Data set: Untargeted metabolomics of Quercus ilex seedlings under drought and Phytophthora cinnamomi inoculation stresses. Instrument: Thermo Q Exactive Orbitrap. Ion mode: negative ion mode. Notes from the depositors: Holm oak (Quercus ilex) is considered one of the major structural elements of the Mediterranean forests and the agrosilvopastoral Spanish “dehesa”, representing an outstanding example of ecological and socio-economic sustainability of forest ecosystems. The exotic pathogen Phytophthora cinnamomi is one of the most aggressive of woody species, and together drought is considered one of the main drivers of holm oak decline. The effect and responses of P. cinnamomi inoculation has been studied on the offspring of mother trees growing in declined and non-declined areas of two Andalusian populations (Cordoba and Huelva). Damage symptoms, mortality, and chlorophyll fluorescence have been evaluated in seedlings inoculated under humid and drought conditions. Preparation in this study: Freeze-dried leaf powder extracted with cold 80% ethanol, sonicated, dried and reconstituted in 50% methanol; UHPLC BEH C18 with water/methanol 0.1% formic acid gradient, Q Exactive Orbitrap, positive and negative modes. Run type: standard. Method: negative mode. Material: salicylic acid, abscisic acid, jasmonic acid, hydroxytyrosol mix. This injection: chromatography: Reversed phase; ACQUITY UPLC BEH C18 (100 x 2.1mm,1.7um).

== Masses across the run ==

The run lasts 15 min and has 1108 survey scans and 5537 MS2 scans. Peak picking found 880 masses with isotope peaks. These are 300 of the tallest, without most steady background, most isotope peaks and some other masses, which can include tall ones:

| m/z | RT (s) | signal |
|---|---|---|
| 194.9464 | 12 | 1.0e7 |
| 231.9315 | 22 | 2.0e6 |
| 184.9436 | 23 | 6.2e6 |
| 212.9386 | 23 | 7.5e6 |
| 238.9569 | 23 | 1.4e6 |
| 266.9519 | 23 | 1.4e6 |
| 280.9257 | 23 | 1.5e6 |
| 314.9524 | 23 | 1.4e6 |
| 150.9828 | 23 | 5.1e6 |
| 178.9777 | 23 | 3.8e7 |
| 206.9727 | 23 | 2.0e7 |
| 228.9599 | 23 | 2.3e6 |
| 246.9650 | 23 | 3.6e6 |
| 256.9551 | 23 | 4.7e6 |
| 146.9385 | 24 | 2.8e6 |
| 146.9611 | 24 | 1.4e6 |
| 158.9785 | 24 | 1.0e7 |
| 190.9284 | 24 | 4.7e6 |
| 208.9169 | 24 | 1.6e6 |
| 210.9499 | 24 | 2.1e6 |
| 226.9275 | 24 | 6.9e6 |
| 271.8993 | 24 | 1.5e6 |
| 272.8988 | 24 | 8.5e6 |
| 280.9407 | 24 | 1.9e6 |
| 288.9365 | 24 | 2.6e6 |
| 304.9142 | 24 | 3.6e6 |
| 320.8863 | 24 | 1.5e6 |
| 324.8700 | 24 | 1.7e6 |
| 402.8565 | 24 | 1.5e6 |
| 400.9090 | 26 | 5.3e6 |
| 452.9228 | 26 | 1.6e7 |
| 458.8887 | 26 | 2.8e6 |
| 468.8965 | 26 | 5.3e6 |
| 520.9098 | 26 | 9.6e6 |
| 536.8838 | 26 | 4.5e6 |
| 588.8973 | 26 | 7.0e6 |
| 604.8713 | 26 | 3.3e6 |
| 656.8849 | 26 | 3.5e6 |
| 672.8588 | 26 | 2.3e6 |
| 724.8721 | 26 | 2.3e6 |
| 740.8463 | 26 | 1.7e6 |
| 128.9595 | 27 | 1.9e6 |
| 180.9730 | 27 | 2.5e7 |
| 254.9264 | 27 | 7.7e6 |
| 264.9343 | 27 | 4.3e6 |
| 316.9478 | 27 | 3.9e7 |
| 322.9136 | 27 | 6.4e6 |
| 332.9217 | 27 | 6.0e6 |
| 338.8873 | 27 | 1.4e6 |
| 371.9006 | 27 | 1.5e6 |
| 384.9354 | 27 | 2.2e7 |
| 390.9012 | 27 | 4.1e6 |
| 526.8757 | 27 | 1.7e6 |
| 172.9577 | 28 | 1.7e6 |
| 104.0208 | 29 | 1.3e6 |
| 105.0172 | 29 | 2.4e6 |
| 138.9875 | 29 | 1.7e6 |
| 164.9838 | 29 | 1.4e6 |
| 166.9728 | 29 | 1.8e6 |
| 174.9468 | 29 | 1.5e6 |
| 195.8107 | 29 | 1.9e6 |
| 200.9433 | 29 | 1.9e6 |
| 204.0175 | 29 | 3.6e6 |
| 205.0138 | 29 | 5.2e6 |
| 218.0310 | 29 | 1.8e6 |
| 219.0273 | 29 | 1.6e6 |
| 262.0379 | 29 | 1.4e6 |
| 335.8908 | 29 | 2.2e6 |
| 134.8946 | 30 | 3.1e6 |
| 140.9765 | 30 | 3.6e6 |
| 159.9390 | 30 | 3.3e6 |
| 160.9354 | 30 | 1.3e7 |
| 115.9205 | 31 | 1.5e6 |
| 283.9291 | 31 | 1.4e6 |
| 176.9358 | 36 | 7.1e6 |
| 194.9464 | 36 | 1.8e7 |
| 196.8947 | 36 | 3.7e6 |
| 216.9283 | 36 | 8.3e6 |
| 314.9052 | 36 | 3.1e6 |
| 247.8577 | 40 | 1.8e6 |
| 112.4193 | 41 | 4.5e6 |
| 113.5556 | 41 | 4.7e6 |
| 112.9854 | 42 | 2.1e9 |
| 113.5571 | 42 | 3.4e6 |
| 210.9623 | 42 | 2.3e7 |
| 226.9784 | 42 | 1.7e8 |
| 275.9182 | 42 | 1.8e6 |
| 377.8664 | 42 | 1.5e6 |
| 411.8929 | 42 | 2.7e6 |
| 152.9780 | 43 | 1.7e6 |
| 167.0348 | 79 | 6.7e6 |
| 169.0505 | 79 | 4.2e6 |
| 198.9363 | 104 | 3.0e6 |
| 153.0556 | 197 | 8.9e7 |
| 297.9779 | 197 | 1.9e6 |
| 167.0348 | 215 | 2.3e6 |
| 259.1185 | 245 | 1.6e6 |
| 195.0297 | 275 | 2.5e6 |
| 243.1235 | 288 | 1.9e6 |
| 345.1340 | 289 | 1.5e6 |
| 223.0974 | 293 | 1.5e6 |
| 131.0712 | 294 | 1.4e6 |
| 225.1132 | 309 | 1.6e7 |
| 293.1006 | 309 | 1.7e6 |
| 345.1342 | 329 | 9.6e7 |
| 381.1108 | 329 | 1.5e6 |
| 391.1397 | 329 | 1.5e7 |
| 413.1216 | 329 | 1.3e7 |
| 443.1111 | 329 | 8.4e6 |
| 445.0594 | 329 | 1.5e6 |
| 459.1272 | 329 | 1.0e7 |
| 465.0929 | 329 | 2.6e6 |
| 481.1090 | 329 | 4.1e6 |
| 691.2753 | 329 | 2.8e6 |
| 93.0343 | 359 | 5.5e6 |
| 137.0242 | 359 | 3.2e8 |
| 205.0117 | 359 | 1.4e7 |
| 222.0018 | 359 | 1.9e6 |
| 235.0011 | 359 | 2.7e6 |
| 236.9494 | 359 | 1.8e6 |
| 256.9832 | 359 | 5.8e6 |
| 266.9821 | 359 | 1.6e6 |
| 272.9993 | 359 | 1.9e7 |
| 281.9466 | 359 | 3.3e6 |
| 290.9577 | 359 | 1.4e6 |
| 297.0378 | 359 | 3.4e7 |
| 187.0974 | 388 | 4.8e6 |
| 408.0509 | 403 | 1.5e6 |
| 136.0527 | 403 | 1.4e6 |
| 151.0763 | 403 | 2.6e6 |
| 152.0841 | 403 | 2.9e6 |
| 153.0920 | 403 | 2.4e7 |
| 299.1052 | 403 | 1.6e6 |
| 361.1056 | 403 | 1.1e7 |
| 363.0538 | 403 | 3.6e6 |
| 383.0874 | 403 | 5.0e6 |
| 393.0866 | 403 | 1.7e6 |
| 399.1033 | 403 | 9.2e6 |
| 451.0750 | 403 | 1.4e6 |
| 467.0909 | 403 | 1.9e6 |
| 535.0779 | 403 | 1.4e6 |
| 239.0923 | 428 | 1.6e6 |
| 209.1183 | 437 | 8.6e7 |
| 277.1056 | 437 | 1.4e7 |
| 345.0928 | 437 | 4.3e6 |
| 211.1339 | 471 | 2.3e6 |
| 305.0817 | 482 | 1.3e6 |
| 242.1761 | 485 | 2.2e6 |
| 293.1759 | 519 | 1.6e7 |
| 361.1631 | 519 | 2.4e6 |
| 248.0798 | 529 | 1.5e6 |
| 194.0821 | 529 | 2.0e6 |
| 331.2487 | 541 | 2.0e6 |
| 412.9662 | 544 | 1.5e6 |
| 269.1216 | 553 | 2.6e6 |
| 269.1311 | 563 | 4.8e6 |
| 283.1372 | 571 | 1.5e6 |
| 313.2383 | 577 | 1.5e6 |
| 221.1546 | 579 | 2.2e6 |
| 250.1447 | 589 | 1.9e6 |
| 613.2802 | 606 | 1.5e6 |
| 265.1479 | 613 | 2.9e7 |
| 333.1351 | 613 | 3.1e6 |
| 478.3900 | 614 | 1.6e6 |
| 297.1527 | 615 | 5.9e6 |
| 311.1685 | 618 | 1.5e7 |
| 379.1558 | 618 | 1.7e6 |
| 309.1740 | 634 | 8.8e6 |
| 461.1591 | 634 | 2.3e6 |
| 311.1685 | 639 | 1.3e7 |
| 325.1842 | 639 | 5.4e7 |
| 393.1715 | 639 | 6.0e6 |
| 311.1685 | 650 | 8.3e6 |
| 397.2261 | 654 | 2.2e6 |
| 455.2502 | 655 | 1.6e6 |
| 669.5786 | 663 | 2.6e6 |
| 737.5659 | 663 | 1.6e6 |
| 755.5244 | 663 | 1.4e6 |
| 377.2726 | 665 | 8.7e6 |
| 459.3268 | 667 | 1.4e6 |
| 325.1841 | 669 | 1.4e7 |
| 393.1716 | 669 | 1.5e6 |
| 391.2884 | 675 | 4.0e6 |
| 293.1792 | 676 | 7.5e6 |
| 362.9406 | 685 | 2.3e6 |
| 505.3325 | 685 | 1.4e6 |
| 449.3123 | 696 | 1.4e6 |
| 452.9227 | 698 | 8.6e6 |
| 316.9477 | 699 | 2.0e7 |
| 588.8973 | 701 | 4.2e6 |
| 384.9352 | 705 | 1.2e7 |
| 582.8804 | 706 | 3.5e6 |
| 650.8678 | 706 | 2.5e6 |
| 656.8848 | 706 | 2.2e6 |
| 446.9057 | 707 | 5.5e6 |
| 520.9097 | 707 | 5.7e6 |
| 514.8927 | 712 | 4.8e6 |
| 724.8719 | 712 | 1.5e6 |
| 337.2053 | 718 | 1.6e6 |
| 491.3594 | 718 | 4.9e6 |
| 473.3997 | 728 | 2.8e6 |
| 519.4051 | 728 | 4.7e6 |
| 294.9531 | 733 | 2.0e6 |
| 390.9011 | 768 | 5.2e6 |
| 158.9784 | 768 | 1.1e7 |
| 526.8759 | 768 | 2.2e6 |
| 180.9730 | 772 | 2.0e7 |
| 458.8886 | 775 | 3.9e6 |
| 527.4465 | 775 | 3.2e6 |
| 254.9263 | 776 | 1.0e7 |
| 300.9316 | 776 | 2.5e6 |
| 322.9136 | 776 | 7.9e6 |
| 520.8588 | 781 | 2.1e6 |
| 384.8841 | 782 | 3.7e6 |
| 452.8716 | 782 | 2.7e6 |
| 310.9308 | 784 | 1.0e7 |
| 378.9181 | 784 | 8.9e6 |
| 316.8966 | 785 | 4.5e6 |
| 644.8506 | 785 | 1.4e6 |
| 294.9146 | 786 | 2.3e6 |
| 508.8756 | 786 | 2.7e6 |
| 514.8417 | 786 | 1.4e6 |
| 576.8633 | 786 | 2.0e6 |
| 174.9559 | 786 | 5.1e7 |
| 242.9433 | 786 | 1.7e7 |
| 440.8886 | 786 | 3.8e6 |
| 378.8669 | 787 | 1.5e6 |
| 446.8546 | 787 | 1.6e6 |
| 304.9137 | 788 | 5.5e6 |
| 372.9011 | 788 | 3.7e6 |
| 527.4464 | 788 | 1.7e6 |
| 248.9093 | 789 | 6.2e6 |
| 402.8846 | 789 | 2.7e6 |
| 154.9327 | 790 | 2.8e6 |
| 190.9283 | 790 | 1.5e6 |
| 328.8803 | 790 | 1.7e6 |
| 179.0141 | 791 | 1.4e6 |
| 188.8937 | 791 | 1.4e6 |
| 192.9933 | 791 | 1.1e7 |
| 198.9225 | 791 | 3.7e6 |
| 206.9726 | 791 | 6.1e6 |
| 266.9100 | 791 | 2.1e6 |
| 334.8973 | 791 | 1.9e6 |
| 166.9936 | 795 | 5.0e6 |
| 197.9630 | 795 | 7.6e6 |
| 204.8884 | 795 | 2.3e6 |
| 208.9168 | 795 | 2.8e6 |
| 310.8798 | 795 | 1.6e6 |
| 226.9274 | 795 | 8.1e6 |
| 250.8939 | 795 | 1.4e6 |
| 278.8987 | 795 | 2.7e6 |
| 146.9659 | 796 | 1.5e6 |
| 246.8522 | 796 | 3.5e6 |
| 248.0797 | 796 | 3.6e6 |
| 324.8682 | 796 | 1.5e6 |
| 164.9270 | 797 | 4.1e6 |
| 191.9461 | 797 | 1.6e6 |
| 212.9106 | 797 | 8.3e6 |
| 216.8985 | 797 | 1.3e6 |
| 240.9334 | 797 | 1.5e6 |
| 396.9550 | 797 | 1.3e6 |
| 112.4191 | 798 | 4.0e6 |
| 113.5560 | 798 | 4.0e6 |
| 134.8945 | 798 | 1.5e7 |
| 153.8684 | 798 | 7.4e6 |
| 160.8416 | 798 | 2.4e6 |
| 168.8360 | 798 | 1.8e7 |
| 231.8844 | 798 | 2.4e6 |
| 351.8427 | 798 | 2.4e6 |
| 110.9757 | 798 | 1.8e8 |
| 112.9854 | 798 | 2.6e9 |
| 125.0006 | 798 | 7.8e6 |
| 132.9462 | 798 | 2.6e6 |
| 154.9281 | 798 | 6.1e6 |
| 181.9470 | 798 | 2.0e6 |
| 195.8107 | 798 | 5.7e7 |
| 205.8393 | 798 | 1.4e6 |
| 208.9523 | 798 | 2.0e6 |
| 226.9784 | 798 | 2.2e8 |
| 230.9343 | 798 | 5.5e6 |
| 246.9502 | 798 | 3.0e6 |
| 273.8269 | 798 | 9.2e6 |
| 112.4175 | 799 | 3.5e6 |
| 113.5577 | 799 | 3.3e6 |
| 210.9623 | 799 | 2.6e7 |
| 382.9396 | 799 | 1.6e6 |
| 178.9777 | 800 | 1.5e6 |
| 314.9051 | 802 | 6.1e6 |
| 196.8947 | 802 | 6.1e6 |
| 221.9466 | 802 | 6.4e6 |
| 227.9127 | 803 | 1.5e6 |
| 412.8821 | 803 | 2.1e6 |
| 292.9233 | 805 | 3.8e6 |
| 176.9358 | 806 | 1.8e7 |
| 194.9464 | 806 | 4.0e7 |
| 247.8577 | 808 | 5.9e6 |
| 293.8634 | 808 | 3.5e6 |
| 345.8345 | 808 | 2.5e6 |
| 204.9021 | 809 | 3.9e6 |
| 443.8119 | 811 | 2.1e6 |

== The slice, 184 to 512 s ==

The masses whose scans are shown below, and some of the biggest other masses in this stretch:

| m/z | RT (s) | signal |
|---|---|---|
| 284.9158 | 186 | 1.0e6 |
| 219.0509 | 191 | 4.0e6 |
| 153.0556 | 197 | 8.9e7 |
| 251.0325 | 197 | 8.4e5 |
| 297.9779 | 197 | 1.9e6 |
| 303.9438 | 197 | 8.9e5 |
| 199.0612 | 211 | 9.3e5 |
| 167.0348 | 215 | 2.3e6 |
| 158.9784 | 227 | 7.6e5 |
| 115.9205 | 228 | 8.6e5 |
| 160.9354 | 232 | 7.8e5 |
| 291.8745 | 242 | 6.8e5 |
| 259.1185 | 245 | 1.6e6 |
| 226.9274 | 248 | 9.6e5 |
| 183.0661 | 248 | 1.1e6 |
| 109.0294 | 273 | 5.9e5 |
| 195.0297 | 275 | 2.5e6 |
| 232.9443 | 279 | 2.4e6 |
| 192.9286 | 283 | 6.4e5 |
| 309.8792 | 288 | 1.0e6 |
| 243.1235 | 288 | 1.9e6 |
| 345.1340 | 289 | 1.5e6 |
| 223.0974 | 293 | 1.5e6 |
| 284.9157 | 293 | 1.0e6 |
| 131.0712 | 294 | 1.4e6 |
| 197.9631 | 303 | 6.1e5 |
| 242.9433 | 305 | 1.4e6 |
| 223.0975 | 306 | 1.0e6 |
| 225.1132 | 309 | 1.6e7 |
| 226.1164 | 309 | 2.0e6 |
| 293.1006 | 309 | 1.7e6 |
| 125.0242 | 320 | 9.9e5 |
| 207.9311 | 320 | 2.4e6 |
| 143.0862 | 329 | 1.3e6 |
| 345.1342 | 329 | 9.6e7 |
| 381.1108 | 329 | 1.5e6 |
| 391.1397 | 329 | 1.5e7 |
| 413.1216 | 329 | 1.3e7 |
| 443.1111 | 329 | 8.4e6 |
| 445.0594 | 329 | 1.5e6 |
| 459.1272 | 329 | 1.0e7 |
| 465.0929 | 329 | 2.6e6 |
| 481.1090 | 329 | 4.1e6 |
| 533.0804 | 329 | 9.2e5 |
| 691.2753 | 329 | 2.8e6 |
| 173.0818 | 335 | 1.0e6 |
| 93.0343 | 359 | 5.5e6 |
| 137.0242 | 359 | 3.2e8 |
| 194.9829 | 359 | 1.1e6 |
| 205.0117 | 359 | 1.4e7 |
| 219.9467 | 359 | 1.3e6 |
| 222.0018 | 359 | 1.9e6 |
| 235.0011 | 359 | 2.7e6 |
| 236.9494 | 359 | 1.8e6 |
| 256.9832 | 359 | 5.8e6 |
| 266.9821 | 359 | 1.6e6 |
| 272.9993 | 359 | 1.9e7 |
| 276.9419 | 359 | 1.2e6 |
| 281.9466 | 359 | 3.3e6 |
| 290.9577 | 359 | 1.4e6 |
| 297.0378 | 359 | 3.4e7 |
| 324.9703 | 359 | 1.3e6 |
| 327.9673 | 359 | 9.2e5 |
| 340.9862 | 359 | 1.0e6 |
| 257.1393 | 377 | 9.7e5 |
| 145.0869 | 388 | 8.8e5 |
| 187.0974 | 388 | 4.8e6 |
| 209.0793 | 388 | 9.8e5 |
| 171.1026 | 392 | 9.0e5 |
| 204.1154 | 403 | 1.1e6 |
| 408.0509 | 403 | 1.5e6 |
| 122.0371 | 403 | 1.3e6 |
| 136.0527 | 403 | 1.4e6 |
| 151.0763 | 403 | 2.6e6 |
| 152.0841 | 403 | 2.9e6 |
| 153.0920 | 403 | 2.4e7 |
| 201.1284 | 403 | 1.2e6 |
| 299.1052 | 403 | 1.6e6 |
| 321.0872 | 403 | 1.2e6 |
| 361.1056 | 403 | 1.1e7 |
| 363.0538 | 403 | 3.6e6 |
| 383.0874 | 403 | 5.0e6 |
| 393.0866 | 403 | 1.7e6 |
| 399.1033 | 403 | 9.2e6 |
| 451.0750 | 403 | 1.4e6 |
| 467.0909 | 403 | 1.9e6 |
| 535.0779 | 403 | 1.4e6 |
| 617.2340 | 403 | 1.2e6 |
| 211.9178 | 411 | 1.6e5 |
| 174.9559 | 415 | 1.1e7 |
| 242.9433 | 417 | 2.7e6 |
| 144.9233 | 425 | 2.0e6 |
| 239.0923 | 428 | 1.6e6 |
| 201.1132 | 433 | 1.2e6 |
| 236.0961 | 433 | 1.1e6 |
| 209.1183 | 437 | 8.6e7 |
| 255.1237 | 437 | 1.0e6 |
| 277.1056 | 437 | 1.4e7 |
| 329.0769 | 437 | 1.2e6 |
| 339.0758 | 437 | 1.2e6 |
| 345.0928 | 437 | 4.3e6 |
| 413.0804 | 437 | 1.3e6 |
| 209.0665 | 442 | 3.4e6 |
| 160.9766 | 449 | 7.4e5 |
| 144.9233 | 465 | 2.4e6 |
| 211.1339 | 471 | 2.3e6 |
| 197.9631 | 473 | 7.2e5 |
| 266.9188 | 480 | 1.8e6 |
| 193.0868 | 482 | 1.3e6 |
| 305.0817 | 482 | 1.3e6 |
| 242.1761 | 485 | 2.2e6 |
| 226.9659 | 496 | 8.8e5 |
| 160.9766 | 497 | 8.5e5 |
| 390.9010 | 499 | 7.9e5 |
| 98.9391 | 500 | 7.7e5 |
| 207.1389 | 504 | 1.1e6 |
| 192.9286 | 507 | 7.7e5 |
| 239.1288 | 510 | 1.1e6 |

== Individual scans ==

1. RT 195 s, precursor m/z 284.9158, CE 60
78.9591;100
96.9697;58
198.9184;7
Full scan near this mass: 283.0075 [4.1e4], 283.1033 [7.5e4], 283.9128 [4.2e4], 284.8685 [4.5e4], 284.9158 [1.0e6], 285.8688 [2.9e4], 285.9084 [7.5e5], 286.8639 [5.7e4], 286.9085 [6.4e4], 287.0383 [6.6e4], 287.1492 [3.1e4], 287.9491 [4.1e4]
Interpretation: Likely inorganic or metal-containing ion.

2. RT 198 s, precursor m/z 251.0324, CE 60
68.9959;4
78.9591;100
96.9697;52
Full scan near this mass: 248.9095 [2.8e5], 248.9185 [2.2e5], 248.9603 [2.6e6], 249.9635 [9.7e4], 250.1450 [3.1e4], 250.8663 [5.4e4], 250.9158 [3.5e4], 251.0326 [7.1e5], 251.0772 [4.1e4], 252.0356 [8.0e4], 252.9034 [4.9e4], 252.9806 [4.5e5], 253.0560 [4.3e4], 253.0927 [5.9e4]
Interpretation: Best ion formula, uncertain: C8H12O7P-.
Fragment ions: 96.9697 = H2O4P- | 78.9591 = O3P-
Candidates for C8H13O7P [M-H]-, with the chance of each: CC1C(O)CC(C(=O)O)=CC1OP(=O)(O)O, p=8% | CC1CC(C(=O)O)=CC(OP(=O)(O)O)C1O, p=3% | phosphono 2-ethoxy-2-methyl-3-oxopent-4-enoate, C=CC(=O)C(C)(OCC)C(=O)OP(=O)(O)O, p=3% | not listed, p=86%

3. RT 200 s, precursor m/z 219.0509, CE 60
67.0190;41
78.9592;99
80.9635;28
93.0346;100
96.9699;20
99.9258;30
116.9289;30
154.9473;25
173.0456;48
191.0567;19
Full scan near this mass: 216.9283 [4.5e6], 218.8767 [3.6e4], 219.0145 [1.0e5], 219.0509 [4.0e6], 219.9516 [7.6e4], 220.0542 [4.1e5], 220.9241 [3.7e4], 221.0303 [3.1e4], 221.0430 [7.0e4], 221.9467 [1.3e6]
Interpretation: The ion is C8H11O7-. Much of the strong signal is not assigned to this ion.

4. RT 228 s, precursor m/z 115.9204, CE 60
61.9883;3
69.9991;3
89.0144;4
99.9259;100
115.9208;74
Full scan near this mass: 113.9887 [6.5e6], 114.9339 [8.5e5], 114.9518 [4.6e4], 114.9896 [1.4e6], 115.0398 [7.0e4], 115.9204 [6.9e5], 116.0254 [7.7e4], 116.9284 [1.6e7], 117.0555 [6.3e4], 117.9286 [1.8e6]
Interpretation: Likely inorganic or metal-containing ion.

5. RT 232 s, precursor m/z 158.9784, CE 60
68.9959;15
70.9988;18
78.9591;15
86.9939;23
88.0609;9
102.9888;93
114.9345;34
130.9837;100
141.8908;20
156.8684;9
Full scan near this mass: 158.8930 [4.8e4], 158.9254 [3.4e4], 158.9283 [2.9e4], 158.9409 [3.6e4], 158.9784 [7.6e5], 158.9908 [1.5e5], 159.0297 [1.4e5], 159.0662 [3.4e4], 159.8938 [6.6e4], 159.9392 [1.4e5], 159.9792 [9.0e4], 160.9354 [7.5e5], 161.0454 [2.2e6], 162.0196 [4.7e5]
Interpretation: Probably not a sample metabolite as such: magnesium adduct ion, MgC3H3O6-. This scan alone may not settle the call.

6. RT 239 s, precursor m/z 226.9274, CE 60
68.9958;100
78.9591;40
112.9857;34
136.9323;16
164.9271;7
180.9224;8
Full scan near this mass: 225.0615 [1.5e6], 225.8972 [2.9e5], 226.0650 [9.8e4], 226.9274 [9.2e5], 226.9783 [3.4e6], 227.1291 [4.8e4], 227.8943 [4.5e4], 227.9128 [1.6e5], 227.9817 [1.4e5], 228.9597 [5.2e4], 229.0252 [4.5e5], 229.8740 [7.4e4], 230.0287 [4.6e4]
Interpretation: Likely inorganic or metal-containing ion. The spectrum may be mixed.

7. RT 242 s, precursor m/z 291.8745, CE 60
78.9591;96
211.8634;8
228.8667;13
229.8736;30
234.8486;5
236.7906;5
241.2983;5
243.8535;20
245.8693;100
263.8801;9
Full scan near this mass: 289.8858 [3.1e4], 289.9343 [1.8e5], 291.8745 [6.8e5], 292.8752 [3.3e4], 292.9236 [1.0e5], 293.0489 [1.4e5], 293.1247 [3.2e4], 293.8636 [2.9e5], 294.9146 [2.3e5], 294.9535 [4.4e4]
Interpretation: Likely inorganic or metal-containing ion.

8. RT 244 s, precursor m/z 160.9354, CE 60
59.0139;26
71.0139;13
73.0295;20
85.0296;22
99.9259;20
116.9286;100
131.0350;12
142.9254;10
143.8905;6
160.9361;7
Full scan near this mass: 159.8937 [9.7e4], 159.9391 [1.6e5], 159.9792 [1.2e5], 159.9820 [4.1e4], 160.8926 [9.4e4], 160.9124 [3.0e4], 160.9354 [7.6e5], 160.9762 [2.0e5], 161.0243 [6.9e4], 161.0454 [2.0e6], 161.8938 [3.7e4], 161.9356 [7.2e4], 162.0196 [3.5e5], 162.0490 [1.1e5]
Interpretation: Likely inorganic or metal-containing ion. The spectrum may be mixed.

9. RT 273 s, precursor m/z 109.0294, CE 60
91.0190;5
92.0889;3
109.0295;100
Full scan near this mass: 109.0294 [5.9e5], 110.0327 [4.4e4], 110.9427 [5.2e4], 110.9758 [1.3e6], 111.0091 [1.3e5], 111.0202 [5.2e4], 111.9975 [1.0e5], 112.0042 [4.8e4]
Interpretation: Best ion formula, uncertain: C6H5O2-. May be an in-source fragment.

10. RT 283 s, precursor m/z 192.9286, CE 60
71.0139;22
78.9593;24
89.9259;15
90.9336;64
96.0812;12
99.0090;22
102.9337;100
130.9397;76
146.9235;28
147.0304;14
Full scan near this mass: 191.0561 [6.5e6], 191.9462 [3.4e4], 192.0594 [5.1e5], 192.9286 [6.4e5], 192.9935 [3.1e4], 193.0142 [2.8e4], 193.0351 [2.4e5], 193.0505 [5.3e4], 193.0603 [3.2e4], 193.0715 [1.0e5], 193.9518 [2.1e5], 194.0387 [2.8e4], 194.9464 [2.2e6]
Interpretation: Likely inorganic or metal-containing ion.

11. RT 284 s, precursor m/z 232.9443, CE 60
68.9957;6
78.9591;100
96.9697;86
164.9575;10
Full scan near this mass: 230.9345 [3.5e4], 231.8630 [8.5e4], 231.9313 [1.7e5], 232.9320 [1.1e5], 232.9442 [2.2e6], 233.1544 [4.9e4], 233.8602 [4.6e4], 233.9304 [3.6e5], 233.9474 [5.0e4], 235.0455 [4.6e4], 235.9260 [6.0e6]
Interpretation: Likely inorganic or metal-containing ion.

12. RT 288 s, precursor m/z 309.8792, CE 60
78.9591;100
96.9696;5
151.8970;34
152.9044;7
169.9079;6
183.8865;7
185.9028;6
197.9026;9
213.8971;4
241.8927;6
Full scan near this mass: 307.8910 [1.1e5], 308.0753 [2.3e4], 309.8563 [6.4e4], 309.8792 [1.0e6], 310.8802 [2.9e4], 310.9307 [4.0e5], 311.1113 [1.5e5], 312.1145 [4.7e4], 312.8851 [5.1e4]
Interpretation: Likely inorganic or metal-containing ion.

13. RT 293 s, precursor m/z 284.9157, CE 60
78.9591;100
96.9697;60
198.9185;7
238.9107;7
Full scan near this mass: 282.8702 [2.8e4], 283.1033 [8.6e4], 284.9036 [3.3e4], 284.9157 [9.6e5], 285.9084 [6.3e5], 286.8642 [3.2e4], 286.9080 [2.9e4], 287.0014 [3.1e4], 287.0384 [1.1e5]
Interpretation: Likely inorganic or metal-containing ion.

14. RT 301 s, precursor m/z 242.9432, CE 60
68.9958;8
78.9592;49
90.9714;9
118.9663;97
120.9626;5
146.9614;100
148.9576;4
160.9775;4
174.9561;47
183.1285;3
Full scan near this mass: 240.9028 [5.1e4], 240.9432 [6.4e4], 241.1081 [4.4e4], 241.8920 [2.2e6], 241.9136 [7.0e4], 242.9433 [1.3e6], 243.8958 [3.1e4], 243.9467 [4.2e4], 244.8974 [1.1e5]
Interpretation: Likely inorganic or metal-containing ion.

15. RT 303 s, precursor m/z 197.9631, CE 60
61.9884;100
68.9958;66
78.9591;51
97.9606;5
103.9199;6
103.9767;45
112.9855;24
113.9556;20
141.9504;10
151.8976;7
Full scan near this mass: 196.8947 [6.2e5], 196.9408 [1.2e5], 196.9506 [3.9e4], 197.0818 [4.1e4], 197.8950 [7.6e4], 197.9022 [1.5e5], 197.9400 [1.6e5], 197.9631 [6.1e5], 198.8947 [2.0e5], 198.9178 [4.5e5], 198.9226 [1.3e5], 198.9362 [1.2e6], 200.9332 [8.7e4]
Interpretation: Probably not a sample metabolite as such: salt cluster ion, C2NO5F3Na-.

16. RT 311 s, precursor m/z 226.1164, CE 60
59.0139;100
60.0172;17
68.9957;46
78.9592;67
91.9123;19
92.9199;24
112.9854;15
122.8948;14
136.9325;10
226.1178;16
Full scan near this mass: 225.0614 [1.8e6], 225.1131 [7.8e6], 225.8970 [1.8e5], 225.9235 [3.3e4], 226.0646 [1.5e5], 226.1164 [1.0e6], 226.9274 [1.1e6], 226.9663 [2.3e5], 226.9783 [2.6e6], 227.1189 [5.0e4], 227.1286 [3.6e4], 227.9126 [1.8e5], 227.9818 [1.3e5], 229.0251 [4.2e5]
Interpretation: The ion is C12H17O4-. What was isolated is the M+1 isotope of that ion.

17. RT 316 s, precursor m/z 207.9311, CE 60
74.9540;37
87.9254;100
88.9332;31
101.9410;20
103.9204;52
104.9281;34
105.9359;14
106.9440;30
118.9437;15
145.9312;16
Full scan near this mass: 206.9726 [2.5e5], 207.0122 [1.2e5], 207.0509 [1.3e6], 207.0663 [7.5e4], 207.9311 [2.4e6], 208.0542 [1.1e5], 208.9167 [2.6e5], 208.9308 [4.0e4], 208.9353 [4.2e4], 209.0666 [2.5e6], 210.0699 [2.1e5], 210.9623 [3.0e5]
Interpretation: Likely inorganic or metal-containing ion.

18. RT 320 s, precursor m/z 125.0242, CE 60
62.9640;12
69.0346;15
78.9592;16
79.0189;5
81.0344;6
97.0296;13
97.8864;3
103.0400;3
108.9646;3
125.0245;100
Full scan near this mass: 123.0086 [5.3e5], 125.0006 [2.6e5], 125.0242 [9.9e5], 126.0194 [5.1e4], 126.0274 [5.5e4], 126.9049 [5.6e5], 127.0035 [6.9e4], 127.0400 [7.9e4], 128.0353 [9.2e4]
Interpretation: The ion is C6H5O3-.

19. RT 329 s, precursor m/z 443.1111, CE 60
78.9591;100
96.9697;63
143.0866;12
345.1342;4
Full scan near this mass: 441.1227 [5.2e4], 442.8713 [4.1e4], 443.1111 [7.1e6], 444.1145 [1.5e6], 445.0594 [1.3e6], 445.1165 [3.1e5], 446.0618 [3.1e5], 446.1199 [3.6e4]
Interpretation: Ion C19H24O10P-, likely [M-H]- of C19H25O10P; structure open.
Fragment ions: 143.0866 = C11H11- | 96.9697 = H2O4P- | 78.9591 = O3P-

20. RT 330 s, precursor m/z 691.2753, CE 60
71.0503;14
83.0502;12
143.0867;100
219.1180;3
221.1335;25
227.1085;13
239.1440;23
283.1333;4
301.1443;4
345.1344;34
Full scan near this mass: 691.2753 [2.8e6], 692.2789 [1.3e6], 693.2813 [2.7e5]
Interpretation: The ion is C38H43O12-.
Fragment ions: 345.1344 = C19H21O6- | 239.1440 = C17H19O- | 227.1085 = C15H15O2- | 221.1335 = C17H17- | 143.0867 = C11H11- | 83.0502 = C5H7O- | 71.0503 = C4H7O-

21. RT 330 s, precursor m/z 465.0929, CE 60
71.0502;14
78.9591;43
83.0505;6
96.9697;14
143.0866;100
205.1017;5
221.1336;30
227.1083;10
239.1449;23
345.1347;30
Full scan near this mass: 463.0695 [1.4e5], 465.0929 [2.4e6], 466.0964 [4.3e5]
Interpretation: Appears at about the same time as scan 19, and the two masses fit one molecule, C19H25O10P, as [M-H]- there and [M+Na-2H]- here. So this ion is probably C19H23NaO10P-.
Fragment ions: 239.1449 = C17H19O- | 227.1083 = C15H15O2- | 221.1336 = C17H17- | 205.1017 = C16H13- | 143.0866 = C11H11- | 96.9697 = H2O4P- | 83.0505 = C5H7O- | 78.9591 = O3P- | 71.0502 = C4H7O-

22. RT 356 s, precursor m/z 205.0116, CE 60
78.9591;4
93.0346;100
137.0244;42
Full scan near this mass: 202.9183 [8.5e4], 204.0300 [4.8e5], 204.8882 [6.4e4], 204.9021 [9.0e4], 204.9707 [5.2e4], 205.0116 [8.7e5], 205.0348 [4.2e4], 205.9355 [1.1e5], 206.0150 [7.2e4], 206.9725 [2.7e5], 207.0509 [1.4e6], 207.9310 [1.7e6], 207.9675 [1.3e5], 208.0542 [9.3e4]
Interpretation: The ion is C8H6NaO5-. Another ion of the same compound would help confirm this.
Fragment ions: 137.0244 = C7H5O3- (loss of CHNaO2) | 93.0346 = C6H5O-

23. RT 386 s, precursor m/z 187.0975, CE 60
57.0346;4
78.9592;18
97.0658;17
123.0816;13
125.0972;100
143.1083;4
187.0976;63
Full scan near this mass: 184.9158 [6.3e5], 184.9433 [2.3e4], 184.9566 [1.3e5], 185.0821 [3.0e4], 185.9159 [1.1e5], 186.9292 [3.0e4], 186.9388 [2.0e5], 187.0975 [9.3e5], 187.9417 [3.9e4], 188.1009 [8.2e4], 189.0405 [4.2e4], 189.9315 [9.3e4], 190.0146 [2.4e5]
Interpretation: Neutral formula C9H16O4 ([M-H]-); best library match Azelaic acid, SMILES C(CCCCCC(=O)O)CC(=O)O. Shorthand FA 9:1;O2. Regioisomers cannot be ruled out by MS2. (Lipids and lipid-like molecules / Fatty Acyls).
Fragment ions: 187.0976 = precursor | 143.1083 = C8H15O2- (loss of CO2) | 125.0972 = C8H13O- (loss of CH2O3) | 123.0816 = C8H11O- (loss of CH2O2 + H2O) | 97.0658 = C6H9O- (loss of C3H6O3) | 57.0346 = C3H5O-

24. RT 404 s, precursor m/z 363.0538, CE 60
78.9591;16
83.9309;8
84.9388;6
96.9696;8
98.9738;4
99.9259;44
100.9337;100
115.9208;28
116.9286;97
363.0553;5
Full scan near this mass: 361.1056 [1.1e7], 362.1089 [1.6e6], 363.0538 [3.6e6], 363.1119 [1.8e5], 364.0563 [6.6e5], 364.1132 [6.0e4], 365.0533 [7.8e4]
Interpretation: Likely inorganic or metal-containing ion.

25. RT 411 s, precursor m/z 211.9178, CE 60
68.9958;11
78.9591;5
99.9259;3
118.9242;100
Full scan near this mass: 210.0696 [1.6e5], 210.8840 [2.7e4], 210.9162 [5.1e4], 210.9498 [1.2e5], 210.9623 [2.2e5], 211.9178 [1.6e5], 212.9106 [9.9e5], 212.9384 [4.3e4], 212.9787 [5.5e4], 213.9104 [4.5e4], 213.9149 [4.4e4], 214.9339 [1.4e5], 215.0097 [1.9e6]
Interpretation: Likely inorganic or metal-containing ion.

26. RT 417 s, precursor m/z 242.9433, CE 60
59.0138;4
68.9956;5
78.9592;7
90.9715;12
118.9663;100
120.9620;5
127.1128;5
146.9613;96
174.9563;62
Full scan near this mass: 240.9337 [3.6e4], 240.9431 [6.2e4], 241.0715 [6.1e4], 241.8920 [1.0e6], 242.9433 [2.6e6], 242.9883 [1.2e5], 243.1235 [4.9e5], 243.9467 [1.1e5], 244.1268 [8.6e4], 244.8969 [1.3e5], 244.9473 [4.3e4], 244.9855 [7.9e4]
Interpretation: Likely inorganic or metal-containing ion.

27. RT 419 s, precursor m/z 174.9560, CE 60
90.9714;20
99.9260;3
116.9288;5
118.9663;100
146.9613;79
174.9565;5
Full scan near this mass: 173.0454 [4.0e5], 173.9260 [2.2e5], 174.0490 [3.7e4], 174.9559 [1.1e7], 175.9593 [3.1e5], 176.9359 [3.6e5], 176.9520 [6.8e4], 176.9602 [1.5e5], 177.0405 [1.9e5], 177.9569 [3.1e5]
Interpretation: Probably not a sample metabolite as such: calcium adduct ion, CaC3H3O6-.

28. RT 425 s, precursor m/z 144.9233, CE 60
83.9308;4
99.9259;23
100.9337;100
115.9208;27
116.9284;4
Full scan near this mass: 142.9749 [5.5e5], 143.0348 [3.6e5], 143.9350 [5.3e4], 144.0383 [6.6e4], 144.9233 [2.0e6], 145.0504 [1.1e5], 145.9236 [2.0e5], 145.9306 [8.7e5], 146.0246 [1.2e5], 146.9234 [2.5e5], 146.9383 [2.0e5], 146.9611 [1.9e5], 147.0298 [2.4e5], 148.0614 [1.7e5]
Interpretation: Likely inorganic or metal-containing ion.

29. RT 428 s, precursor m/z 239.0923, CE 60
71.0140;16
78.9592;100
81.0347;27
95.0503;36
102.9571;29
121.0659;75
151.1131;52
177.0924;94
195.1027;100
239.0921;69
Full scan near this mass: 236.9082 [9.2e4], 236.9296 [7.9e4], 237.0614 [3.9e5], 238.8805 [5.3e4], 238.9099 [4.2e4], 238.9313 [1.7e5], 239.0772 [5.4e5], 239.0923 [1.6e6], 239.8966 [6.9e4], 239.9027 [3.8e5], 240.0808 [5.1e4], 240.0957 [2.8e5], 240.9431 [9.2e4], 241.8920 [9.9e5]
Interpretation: Ion C12H15O5-, likely [M-H]- of C12H16O5; structure open.
Fragment ions: 239.0921 = precursor | 195.1027 = C11H15O3- (loss of CO2) | 177.0924 = C11H13O2- (loss of CH2O3) | 151.1131 = C10H15O- (loss of C2O4) | 121.0659 = C8H9O- | 95.0503 = C6H7O- | 81.0347 = C5H5O- | 71.0140 = C3H3O2-
Candidates for C12H16O5 [M-H]-, with the chance of each: 2-carboxyethyl-5-furanpentanoic acid, O=C(O)CCCCc1ccc(CCC(=O)O)o1, p=21% | CMPF, CCCc1oc(CCC(=O)O)c(C(=O)O)c1C, p=3% | not listed, p=76%

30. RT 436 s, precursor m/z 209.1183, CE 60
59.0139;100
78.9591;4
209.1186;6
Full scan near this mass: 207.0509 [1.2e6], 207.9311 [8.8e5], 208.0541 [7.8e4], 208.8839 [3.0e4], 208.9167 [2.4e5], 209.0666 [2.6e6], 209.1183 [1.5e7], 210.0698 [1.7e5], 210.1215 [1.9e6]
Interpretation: The ion is C12H17O3-.
Fragment ions: 209.1186 = precursor | 59.0139 = C2H3O2-

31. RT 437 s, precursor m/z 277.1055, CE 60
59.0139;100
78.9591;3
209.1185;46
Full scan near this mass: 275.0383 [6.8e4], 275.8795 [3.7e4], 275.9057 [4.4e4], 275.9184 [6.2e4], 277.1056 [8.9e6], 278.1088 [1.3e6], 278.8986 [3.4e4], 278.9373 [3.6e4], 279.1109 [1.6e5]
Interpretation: Comes out with scan 30, and together they fit one molecule, C12H18O3, as [M-H]- there and [M-H+HCOONa]- here. So this ion is probably C13H18NaO5-.
Fragment ions: 209.1185 = C12H17O3- (loss of CHNaO2) | 59.0139 = C2H3O2-

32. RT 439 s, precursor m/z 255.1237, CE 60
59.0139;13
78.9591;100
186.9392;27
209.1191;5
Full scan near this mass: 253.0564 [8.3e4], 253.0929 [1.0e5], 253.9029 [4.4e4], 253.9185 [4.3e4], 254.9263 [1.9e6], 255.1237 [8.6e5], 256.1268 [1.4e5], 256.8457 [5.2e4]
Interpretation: Elutes with scan 31, and the two masses fit one molecule, C12H18O3, as [M-H+HCOONa]- there and [M+HCOO]- here. So this ion is probably C13H19O5-.

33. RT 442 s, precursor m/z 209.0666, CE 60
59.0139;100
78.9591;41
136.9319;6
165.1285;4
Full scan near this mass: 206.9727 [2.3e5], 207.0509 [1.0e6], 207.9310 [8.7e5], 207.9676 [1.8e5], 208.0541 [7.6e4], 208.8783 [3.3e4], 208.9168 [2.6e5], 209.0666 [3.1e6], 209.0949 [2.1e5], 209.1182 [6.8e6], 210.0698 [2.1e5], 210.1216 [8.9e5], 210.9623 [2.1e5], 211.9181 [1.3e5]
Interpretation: The ion is C7H13O7-.
Fragment ions: 59.0139 = C2H3O2-

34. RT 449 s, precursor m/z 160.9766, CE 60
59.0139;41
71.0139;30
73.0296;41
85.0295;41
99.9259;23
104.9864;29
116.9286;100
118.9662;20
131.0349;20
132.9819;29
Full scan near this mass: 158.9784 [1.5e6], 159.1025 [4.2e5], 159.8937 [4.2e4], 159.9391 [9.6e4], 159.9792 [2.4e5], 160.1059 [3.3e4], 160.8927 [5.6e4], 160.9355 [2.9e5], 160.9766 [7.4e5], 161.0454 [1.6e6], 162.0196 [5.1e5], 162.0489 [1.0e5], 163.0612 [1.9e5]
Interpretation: Unknown. The spectrum may be mixed.

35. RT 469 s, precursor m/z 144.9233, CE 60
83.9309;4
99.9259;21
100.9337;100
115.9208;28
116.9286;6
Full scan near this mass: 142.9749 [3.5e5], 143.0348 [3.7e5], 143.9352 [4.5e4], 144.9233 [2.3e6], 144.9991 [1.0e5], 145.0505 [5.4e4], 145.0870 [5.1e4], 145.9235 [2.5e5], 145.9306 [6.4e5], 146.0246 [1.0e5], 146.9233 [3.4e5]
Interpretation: Likely inorganic or metal-containing ion.

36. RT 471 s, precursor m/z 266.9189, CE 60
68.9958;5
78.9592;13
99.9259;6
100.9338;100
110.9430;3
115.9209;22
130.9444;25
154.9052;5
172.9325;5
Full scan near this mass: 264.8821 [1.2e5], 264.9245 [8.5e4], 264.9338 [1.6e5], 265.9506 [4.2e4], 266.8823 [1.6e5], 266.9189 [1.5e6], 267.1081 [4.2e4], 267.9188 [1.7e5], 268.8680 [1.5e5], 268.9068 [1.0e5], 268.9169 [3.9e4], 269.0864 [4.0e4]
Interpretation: Likely inorganic or metal-containing ion.

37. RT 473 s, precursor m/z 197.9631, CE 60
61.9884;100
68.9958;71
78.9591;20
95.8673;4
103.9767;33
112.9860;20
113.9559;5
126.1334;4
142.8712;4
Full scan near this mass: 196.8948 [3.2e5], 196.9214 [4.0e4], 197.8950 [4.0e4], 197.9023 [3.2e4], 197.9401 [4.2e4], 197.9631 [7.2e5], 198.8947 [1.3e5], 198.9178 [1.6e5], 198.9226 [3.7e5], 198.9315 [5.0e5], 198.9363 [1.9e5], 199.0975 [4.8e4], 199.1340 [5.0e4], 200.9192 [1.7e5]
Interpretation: Probably not a sample metabolite as such: salt cluster ion, C2NO5F3Na-.

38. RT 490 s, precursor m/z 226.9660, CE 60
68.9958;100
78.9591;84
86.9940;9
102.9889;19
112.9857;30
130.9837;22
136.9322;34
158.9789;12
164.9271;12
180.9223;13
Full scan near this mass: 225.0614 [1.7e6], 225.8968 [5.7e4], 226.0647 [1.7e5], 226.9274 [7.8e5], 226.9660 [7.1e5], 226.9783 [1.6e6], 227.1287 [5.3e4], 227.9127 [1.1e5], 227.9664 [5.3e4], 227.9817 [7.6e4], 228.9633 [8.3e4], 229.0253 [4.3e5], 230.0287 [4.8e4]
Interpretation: Likely inorganic or metal-containing ion. The spectrum may be mixed.

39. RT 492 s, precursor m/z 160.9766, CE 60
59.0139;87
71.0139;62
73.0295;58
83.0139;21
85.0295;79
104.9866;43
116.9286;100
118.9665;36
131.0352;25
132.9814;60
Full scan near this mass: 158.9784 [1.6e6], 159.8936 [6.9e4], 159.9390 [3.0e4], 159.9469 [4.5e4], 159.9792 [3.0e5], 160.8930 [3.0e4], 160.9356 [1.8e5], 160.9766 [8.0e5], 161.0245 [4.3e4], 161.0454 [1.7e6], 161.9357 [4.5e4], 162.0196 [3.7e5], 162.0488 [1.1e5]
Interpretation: Neutral losses: CO to 132.9814, C2H2O to 118.9665. The spectrum may be mixed.

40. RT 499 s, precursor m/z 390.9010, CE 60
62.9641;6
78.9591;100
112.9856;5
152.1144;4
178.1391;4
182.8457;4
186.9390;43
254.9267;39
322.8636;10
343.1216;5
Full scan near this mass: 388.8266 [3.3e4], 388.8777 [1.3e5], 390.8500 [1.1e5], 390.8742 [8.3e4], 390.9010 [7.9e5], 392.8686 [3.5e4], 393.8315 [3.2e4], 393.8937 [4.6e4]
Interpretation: Likely inorganic or metal-containing ion.

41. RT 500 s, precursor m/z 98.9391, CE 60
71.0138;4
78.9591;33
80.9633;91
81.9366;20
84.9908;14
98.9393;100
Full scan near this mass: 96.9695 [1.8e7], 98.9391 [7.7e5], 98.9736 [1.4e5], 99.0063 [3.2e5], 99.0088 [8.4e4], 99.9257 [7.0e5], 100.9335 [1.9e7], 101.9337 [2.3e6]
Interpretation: Likely inorganic or metal-containing ion.

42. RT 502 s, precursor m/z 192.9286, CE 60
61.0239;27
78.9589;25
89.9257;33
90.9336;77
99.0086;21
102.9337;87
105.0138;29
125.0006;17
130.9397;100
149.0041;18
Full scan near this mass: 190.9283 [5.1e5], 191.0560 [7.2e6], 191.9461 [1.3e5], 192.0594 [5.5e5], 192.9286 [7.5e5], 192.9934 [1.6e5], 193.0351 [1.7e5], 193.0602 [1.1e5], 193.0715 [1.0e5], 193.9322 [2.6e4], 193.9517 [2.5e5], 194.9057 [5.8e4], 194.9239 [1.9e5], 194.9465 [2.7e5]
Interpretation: Likely inorganic or metal-containing ion.

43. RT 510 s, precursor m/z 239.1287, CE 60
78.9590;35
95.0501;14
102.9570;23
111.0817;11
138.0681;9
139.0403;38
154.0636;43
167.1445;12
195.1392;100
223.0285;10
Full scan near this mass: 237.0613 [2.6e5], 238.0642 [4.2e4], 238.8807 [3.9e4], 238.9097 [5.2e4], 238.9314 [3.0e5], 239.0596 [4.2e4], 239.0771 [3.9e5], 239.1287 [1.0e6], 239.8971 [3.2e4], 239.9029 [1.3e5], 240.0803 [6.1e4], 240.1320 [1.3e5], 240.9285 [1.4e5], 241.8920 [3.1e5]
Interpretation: Ion C13H19O4-, likely [M-H]- of C13H20O4; structure open.
Fragment ions: 195.1392 = C12H19O2- (loss of CO2) | 167.1445 = C11H19O- (loss of C2O3) | 154.0636 = C8H10O3-• | 139.0403 = C7H7O3- | 111.0817 = C7H11O- | 95.0501 = C6H7O-

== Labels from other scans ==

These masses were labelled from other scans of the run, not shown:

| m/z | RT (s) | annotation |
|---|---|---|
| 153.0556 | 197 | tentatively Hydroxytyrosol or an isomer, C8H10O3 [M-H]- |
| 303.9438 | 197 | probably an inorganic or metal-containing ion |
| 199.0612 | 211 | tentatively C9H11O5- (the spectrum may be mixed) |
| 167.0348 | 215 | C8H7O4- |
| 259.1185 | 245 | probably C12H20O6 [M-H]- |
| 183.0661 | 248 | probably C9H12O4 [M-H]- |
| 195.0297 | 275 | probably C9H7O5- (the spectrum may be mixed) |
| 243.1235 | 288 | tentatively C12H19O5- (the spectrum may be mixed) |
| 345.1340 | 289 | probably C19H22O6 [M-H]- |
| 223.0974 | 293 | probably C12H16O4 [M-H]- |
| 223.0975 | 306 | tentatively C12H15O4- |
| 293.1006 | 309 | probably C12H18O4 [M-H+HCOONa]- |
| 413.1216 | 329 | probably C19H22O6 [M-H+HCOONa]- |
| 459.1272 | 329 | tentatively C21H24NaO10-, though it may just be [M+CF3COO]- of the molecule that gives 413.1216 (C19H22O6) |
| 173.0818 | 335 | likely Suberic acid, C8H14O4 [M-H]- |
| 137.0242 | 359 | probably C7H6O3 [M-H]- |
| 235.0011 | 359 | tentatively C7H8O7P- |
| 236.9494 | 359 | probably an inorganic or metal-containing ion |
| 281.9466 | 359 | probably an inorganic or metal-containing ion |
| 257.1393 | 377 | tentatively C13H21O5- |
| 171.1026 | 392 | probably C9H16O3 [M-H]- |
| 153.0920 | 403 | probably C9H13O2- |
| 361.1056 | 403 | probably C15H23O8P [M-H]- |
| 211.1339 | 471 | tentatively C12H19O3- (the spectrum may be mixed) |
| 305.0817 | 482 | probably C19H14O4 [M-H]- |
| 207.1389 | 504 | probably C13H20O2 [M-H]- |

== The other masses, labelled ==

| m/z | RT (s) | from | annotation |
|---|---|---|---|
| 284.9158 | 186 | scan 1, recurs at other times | probably an inorganic or metal-containing ion (perhaps background, or a peak's tail) |
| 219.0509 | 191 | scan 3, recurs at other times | probably C8H11O7- (the spectrum may be mixed) (perhaps background, or a peak's tail) |
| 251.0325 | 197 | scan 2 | tentatively C8H12O7P- |
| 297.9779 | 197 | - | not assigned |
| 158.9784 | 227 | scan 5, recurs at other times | probably a magnesium adduct ion (perhaps background, or a peak's tail) |
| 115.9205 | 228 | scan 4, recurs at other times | probably an inorganic or metal-containing ion (perhaps background, or a peak's tail) |
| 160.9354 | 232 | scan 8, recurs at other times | probably an inorganic or metal-containing ion (perhaps background, or a peak's tail) |
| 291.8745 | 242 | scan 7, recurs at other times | probably an inorganic or metal-containing ion (perhaps background, or a peak's tail) |
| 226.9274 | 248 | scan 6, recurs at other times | probably an inorganic or metal-containing ion (perhaps background, or a peak's tail) |
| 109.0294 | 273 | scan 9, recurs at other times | tentatively C6H5O2- (perhaps background, or a peak's tail) |
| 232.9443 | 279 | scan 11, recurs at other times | probably an inorganic or metal-containing ion (perhaps background, or a peak's tail) |
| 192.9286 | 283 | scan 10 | probably an inorganic or metal-containing ion |
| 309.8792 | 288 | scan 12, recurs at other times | probably an inorganic or metal-containing ion (perhaps background, or a peak's tail) |
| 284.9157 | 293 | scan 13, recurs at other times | probably an inorganic or metal-containing ion (perhaps background, or a peak's tail) |
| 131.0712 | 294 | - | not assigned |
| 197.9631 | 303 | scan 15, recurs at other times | probably a salt cluster ion (perhaps background, or a peak's tail) |
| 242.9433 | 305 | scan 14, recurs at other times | probably an inorganic or metal-containing ion (perhaps background, or a peak's tail) |
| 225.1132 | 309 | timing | probably [M-H]- of the molecule that gives 293.1006 (C12H18O4) |
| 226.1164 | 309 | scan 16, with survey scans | probably an isotope peak of 225.1132 |
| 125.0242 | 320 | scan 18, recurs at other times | probably C6H5O3- (perhaps background, or a peak's tail) |
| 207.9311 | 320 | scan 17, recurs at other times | probably an inorganic or metal-containing ion (perhaps background, or a peak's tail) |
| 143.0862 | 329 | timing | probably an in-source fragment of the molecule that gives 443.1111 (C19H25O10P) |
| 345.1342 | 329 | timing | probably [M-H]- of the molecule that gives 413.1216 (C19H22O6) |
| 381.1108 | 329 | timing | probably [M+Cl]- of the molecule that gives 413.1216 (C19H22O6) |
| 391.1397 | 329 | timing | probably [M+HCOO]- of the molecule that gives 413.1216 (C19H22O6) |
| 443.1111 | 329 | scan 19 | probably C19H25O10P [M-H]- |
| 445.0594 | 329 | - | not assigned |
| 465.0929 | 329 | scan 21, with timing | probably [M+Na-2H]- of the molecule that gives 443.1111 (C19H25O10P) |
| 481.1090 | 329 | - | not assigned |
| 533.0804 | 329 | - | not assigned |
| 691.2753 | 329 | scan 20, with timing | probably [2M-H]- of the molecule that gives 413.1216 (C19H22O6) |
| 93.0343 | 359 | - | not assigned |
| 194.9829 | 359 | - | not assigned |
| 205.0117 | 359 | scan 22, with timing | probably [M-H+HCOONa]- of the molecule that gives 137.0242 (C7H6O3) |
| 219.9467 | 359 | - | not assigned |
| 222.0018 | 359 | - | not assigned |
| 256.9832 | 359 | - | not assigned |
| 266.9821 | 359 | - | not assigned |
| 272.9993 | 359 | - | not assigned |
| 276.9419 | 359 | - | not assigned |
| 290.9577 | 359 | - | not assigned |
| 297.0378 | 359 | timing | probably [2M+Na-2H]- of the molecule that gives 137.0242 (C7H6O3) |
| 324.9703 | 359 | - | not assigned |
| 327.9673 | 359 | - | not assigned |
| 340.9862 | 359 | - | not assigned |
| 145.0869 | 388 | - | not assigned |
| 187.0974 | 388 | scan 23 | putatively Azelaic acid, C9H16O4 [M-H]- |
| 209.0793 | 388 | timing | probably [M+Na-2H]- of the molecule that gives 187.0974 (putatively Azelaic acid) |
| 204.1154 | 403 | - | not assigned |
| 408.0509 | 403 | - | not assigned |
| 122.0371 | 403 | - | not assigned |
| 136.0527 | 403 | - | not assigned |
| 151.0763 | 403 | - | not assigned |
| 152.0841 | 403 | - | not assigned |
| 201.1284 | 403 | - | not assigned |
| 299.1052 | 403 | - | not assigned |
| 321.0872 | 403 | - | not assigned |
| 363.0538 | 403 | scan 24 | probably an inorganic or metal-containing ion |
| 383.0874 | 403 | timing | probably [M+Na-2H]- of the molecule that gives 361.1056 (C15H23O8P) |
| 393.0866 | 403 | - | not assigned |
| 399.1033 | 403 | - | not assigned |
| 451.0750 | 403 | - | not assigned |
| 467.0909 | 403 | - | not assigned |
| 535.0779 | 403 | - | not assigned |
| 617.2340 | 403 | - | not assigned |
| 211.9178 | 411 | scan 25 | probably an inorganic or metal-containing ion |
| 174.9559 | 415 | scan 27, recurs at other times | probably a calcium adduct ion (perhaps background, or a peak's tail) |
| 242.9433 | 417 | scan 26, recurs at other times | probably an inorganic or metal-containing ion (perhaps background, or a peak's tail) |
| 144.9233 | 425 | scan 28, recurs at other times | probably an inorganic or metal-containing ion (perhaps background, or a peak's tail) |
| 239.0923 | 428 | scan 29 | probably C12H16O5 [M-H]- |
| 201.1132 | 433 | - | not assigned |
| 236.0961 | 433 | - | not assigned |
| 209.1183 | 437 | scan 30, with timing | probably [M-H]- of the molecule that gives 277.1056 (C12H18O3) |
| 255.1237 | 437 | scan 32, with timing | probably [M+HCOO]- of the molecule that gives 277.1056 (C12H18O3) |
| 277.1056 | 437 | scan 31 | probably C12H18O3 [M-H+HCOONa]- |
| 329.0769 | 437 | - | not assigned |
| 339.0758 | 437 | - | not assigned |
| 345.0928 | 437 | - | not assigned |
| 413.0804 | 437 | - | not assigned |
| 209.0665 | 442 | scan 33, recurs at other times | C7H13O7- (perhaps background, or a peak's tail) |
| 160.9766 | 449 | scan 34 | not assigned |
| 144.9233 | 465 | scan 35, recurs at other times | probably an inorganic or metal-containing ion (perhaps background, or a peak's tail) |
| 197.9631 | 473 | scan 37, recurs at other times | probably a salt cluster ion (perhaps background, or a peak's tail) |
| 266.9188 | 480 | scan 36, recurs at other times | probably an inorganic or metal-containing ion (perhaps background, or a peak's tail) |
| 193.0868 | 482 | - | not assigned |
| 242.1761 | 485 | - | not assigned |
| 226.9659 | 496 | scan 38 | probably an inorganic or metal-containing ion |
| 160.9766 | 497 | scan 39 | not assigned |
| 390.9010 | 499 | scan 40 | probably an inorganic or metal-containing ion |
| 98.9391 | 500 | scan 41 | probably an inorganic or metal-containing ion |
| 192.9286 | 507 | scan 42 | probably an inorganic or metal-containing ion |
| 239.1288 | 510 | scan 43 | probably C13H20O4 [M-H]- |

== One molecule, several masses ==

- At 309 s, 2 masses probably come from one molecule, C12H18O4: 293.1006 [M-H+HCOONa]- and 225.1132 [M-H]-.
- At 329 s, 3 masses probably come from one molecule, C19H25O10P: 443.1111 [M-H]-, 465.0929 [M+Na-2H]- and 143.0862 fragment.
- At 329 s, 5 masses probably come from one molecule, C19H22O6: 413.1216 [M-H+HCOONa]-, 345.1342 [M-H]-, 391.1397 [M+HCOO]-, 381.1108 [M+Cl]- and 691.2753 [2M-H]-.
- At 359 s, 3 masses probably come from one molecule, C7H6O3: 137.0242 [M-H]-, 205.0117 [M-H+HCOONa]- and 297.0378 [2M+Na-2H]-.
- At 388 s, 2 masses probably come from one molecule, putatively Azelaic acid (C9H16O4): 187.0974 [M-H]- and 209.0793 [M+Na-2H]-.
- At 403 s, 2 masses probably come from one molecule, C15H23O8P: 361.1056 [M-H]- and 383.0874 [M+Na-2H]-.
- At 437 s, 3 masses probably come from one molecule, C12H18O3: 277.1056 [M-H+HCOONa]-, 209.1183 [M-H]- and 255.1237 [M+HCOO]-.